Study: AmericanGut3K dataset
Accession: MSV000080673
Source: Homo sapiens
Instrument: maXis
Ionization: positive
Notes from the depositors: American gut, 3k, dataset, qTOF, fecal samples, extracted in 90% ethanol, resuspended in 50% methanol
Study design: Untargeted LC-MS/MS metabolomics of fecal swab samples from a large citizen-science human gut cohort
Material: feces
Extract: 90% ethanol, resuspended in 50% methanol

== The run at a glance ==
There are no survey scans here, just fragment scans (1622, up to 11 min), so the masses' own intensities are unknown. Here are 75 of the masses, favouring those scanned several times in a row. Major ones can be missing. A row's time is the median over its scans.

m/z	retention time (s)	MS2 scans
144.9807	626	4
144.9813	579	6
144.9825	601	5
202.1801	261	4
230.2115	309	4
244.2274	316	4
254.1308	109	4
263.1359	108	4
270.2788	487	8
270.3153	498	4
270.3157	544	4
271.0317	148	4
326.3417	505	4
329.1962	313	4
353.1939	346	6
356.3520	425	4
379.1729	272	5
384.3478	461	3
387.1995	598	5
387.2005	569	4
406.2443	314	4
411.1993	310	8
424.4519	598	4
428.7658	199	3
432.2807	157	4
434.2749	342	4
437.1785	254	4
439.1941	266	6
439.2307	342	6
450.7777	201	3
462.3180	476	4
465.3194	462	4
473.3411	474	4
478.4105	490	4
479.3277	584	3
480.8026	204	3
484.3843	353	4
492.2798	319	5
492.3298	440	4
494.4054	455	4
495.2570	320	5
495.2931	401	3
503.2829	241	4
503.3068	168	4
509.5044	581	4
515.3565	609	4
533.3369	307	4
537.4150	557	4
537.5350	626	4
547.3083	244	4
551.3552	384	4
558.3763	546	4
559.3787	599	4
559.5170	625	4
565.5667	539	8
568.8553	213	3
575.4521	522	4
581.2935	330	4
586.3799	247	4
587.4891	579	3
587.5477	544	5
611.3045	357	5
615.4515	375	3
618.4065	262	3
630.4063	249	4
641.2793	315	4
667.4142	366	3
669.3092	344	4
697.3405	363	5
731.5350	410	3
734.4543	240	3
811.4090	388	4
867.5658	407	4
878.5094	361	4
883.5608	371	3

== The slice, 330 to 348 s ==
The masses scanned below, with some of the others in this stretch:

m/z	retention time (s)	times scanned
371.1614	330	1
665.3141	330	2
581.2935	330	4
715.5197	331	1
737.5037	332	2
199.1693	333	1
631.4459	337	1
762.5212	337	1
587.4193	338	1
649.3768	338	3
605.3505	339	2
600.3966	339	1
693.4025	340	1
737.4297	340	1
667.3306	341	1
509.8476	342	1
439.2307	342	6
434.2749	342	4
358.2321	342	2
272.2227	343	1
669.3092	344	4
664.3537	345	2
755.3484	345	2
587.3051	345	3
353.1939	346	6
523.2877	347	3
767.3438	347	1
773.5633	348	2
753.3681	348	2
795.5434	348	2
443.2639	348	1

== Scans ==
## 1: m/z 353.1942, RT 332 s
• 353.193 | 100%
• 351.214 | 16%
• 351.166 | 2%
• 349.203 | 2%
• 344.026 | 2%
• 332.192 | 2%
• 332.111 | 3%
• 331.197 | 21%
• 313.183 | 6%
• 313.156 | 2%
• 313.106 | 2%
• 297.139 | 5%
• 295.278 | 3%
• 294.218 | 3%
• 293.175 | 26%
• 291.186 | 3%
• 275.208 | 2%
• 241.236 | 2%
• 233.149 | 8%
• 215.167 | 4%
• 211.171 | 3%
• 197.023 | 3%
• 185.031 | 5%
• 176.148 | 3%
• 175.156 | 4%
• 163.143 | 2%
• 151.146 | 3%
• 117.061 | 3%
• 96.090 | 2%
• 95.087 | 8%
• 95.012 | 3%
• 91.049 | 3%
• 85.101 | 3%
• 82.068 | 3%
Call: Ion formula probably C17H30NaO6+. A better scan would help confirm this.

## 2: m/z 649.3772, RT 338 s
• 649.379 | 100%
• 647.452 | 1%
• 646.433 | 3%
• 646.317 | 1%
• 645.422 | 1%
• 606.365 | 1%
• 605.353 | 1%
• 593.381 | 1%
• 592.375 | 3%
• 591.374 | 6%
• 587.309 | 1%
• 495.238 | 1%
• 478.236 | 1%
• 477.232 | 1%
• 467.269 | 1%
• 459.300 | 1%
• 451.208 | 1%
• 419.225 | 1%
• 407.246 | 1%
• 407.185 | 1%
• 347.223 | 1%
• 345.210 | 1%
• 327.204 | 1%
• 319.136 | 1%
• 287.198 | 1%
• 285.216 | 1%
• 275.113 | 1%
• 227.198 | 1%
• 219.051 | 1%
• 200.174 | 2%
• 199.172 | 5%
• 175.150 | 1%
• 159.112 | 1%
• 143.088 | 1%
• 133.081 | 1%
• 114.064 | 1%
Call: Ion formula probably C30H58NaO13+. A better scan would help confirm this.

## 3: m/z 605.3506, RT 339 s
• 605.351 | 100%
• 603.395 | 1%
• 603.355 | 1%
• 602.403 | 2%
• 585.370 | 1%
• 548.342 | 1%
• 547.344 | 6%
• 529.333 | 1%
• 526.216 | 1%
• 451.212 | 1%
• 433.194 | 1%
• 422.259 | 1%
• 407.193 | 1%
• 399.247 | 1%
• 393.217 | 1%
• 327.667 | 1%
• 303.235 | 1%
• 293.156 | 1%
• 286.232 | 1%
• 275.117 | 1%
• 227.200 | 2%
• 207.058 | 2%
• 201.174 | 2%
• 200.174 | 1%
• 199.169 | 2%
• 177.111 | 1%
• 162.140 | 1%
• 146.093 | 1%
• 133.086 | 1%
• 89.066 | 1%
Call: [M+Na]+ of C28H54O12; best candidate, uncertain: CCCCCCCCCC(=O)OCCOCCOCCOCCOCCOCCOCCOCCOCC(=O)O. A better scan would help confirm this. (p = 0.69).
Assigned peaks:
- 605.351: C28H54NaO12+ (precursor)
- 451.212: C18H36NaO11+ loss of C10H18O
- 227.200: C14H27O2+
- 199.169: C12H23O2+
- 162.140: C12H18+•
Ranked candidates for C28H54O12 [M+Na]+:
- CCCCCCCCCC(=O)OCCOCCOCCOCCOCCOCCOCCOCCOCC(=O)O (69%)
- other (31%)

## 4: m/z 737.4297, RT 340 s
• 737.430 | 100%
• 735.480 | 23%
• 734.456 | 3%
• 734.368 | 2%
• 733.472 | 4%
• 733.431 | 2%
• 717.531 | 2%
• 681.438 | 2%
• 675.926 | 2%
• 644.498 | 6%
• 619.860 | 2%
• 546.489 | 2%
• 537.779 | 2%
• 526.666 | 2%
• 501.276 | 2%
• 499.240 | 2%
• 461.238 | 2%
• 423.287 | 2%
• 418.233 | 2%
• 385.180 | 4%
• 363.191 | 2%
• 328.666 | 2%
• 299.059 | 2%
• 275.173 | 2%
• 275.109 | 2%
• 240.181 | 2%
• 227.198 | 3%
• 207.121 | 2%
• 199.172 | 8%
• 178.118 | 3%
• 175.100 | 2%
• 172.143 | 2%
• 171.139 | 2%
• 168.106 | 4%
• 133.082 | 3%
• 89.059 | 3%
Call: Ion formula probably C34H66NaO15+. Another ion of the same compound would help confirm this.

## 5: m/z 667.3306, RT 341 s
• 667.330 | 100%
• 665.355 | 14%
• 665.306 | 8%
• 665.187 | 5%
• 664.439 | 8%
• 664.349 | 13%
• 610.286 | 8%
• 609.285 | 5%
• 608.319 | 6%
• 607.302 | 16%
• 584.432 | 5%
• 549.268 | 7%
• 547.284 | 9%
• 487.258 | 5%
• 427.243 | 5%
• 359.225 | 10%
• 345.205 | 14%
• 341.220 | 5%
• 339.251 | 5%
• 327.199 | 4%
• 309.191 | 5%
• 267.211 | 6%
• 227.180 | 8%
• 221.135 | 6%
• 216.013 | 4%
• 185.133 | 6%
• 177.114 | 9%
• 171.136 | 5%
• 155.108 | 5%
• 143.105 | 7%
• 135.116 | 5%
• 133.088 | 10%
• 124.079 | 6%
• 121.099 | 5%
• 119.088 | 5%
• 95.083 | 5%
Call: Ion formula probably C32H52NaO13+.

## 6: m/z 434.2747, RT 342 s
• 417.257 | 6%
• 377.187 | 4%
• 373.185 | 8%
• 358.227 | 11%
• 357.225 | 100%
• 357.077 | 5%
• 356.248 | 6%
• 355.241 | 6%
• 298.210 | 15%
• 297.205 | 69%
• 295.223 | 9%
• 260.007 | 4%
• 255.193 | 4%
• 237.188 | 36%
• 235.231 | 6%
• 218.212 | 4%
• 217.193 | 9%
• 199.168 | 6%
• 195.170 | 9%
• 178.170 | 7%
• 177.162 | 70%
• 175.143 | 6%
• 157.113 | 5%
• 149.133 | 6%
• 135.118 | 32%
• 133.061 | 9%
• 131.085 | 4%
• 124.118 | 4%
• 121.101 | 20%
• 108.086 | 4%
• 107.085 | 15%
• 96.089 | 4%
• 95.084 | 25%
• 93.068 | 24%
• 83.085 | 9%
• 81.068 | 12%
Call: Composition C21H40NO8+; not identified further. A better scan would help confirm this.

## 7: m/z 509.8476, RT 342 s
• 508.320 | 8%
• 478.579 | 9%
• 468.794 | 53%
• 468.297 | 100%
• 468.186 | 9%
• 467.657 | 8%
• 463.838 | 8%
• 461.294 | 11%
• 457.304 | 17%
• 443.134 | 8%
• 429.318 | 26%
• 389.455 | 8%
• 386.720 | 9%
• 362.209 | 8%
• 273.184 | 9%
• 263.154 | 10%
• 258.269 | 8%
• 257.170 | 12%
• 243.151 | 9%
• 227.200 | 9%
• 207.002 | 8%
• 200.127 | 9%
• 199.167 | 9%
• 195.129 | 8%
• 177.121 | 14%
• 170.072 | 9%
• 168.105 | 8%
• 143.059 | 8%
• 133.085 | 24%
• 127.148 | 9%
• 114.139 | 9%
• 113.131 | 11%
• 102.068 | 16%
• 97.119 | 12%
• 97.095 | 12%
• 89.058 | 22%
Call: Fragments with one fitting formula: 127.148 C9H19+.

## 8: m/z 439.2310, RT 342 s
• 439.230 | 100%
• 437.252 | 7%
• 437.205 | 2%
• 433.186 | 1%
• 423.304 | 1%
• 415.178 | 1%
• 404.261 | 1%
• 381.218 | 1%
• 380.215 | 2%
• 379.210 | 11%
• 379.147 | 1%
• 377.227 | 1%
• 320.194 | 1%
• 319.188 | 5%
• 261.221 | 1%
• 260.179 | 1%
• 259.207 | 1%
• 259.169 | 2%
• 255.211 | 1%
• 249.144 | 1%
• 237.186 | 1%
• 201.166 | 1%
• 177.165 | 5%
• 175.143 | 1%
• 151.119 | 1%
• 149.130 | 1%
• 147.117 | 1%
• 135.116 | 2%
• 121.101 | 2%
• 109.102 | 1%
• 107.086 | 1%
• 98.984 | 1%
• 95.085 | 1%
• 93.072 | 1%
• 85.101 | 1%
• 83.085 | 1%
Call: Likely formula C21H36O8 ([M+Na]+, ion C21H36NaO8+). (p = 0.96). Likely class: Carboxylic acids and derivatives.
Assigned peaks:
- 439.230: C21H36NaO8+ (precursor)
- 377.227: C20H34NaO5+ loss of CH2O3
- 261.221: C18H29O+ loss of C3H7NaO7
- 255.211: C19H27+
- 147.117: C11H15+
- 135.116: C10H15+
- 121.101: C9H13+
- 107.086: C8H11+
- 95.085: C7H11+
- 85.101: C6H13+
- 83.085: C6H11+

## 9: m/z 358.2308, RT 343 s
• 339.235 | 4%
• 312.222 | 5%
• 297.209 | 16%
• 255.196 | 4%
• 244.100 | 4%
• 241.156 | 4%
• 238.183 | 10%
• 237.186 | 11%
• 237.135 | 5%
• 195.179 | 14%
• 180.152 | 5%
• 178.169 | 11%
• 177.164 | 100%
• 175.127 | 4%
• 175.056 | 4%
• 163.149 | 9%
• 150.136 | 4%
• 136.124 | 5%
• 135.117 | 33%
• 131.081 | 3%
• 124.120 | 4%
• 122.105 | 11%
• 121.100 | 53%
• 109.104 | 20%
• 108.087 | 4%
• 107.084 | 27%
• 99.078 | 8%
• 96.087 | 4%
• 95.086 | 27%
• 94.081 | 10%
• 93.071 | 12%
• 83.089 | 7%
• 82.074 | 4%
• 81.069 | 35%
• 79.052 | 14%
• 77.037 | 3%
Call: Fragments with one fitting formula: 135.117 C10H15+, 121.100 C9H13+, 95.086 C7H11+.

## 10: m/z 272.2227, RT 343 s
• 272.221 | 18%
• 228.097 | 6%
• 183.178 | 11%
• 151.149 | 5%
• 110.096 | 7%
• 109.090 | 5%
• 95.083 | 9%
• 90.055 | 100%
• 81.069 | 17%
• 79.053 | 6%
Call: Likely formula C15H29NO3 ([M+H]+, ion C15H30NO3+). (p = 0.80). Likely class: Carboxylic acids and derivatives. A better scan would help confirm this.
Assigned peaks:
- 272.221: C15H30NO3+ (precursor)
- 110.096: C7H12N+ loss of C8H18O3
- 90.055: C3H8NO2+ loss of C12H22O
- 81.069: C6H9+ loss of C9H21NO3
Ranked candidates for C15H29NO3 [M+H]+:
- N-Dodecanoyl-N-methylglycine, CCCCCCCCCCCC(=O)N(C)CC(=O)O (17%)
- 2-(dodecanoylamino)propanoic acid, CCCCCCCCCCCC(=O)NC(C)C(=O)O (3%)
- other (80%)

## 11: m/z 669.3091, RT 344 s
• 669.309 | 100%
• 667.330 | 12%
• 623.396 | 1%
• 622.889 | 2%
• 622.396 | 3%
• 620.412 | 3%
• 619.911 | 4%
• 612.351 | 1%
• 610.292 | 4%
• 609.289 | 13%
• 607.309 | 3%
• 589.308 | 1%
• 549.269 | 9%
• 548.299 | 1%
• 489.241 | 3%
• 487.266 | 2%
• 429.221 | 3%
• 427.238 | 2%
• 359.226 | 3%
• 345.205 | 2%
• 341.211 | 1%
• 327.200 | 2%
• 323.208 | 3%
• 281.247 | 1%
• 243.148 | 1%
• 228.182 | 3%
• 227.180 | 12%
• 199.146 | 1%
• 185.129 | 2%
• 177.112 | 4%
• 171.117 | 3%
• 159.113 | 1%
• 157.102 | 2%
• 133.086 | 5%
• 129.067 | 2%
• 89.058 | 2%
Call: Ion formula probably C31H50NaO14+. (p = 0.71).
Assigned peaks:
- 669.309: C31H50NaO14+ (precursor)
- 607.309: C30H48NaO11+ loss of CH2O3
- 548.299: C30H44O9+•
- 429.221: C23H34NaO6+
- 341.211: C22H29O3+
- 327.200: C14H31O8+
- 323.208: C15H31O7+
- 281.247: C18H33O2+
- 227.180: C17H23+
- 171.117: C13H15+
- 157.102: C12H13+

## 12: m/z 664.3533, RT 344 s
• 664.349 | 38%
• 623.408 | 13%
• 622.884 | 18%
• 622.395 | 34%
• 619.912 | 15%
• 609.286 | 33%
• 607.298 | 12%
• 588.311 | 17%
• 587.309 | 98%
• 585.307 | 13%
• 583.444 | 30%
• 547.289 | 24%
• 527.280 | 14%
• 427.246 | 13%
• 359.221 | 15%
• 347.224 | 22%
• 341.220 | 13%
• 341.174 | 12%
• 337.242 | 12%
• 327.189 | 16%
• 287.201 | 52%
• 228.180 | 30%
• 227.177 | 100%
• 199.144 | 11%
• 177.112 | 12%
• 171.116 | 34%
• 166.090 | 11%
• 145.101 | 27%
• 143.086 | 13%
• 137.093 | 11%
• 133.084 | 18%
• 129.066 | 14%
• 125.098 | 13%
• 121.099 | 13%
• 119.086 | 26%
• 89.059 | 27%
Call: Ion formula probably C31H54NO14+.

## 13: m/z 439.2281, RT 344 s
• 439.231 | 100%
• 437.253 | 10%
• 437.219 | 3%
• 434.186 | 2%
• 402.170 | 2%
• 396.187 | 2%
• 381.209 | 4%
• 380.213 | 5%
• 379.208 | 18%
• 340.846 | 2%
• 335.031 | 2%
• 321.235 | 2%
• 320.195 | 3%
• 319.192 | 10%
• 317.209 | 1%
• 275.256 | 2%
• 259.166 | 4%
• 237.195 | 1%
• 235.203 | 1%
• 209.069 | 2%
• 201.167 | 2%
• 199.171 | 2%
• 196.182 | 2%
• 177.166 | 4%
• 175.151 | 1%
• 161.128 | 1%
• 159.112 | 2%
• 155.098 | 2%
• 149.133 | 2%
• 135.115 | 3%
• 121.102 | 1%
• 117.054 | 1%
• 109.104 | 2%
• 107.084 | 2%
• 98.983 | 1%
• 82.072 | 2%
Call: Composition C21H36NaO8+; not identified further. A better scan would help confirm this.

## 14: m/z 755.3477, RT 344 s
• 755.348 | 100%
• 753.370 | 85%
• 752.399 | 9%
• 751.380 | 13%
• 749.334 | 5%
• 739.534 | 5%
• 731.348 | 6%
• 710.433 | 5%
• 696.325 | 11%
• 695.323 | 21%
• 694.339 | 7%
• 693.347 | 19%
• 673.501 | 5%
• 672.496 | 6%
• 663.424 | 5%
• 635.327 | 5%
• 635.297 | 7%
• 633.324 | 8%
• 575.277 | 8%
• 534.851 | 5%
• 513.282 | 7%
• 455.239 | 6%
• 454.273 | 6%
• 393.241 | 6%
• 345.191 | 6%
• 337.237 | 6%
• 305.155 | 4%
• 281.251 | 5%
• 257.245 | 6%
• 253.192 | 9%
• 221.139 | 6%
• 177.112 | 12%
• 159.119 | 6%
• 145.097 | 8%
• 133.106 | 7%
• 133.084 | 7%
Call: Ion formula probably C35H56NaO16+. Another ion of the same compound would help confirm this.

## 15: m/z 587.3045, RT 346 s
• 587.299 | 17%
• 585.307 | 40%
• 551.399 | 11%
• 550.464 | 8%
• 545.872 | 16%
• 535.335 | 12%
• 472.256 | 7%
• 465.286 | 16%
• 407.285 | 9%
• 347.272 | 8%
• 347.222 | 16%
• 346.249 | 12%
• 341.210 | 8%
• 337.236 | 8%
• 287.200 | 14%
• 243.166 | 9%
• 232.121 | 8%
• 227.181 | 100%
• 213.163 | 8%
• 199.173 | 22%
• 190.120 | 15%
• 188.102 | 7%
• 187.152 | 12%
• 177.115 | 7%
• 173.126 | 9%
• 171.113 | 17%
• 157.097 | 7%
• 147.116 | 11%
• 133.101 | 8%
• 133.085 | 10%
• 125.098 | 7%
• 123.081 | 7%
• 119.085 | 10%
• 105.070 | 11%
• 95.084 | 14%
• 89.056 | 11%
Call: Ion formula probably C29H47O12+. A better scan would help confirm this.

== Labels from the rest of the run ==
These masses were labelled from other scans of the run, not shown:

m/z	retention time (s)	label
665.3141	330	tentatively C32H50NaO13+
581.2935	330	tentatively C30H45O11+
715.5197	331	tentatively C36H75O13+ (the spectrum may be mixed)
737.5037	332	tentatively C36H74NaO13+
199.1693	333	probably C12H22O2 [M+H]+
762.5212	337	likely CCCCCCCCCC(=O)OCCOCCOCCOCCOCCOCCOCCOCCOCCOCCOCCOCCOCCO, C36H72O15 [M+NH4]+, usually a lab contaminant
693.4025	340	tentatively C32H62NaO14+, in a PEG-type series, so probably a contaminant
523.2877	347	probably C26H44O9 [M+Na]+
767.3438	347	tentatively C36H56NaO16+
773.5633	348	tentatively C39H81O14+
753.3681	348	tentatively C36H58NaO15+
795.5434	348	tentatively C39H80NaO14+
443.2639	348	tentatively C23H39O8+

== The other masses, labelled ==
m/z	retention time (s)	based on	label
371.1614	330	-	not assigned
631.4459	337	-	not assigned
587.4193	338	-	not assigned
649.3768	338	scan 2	tentatively C30H58NaO13+, in a PEG-type series, so probably a contaminant
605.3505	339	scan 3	tentatively CCCCCCCCCC(=O)OCCOCCOCCOCCOCCOCCOCCOCCOCC(=O)O, C28H54O12 [M+Na]+, usually a lab contaminant
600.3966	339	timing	probably [M+NH4]+ of the molecule that gives 605.3505 (C28H54O12), usually a lab contaminant
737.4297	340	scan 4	tentatively C34H66NaO15+, in a PEG-type series, so probably a contaminant
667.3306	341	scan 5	tentatively C32H52NaO13+
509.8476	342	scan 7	not assigned
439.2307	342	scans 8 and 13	probably C21H36O8 [M+Na]+
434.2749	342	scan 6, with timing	probably [M+NH4]+ of the molecule that gives 439.2307 (C21H36O8)
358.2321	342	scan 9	not assigned
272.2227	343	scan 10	probably C15H29NO3 [M+H]+
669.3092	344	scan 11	tentatively C31H50NaO14+
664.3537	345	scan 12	tentatively C31H54NO14+
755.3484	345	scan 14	tentatively C35H56NaO16+
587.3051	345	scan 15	tentatively C29H47O12+
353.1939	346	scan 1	tentatively C17H30NaO6+

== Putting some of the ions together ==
- At 339 s, 2 masses probably come from one molecule, tentatively CCCCCCCCCC(=O)OCCOCCOCCOCCOCCOCCOCCOCCOCC(=O)O (C28H54O12), usually a lab contaminant: 605.3505 [M+Na]+ and 600.3966 [M+NH4]+.
- At 342 s, 2 masses probably come from one molecule, C21H36O8: 439.2307 [M+Na]+ and 434.2749 [M+NH4]+.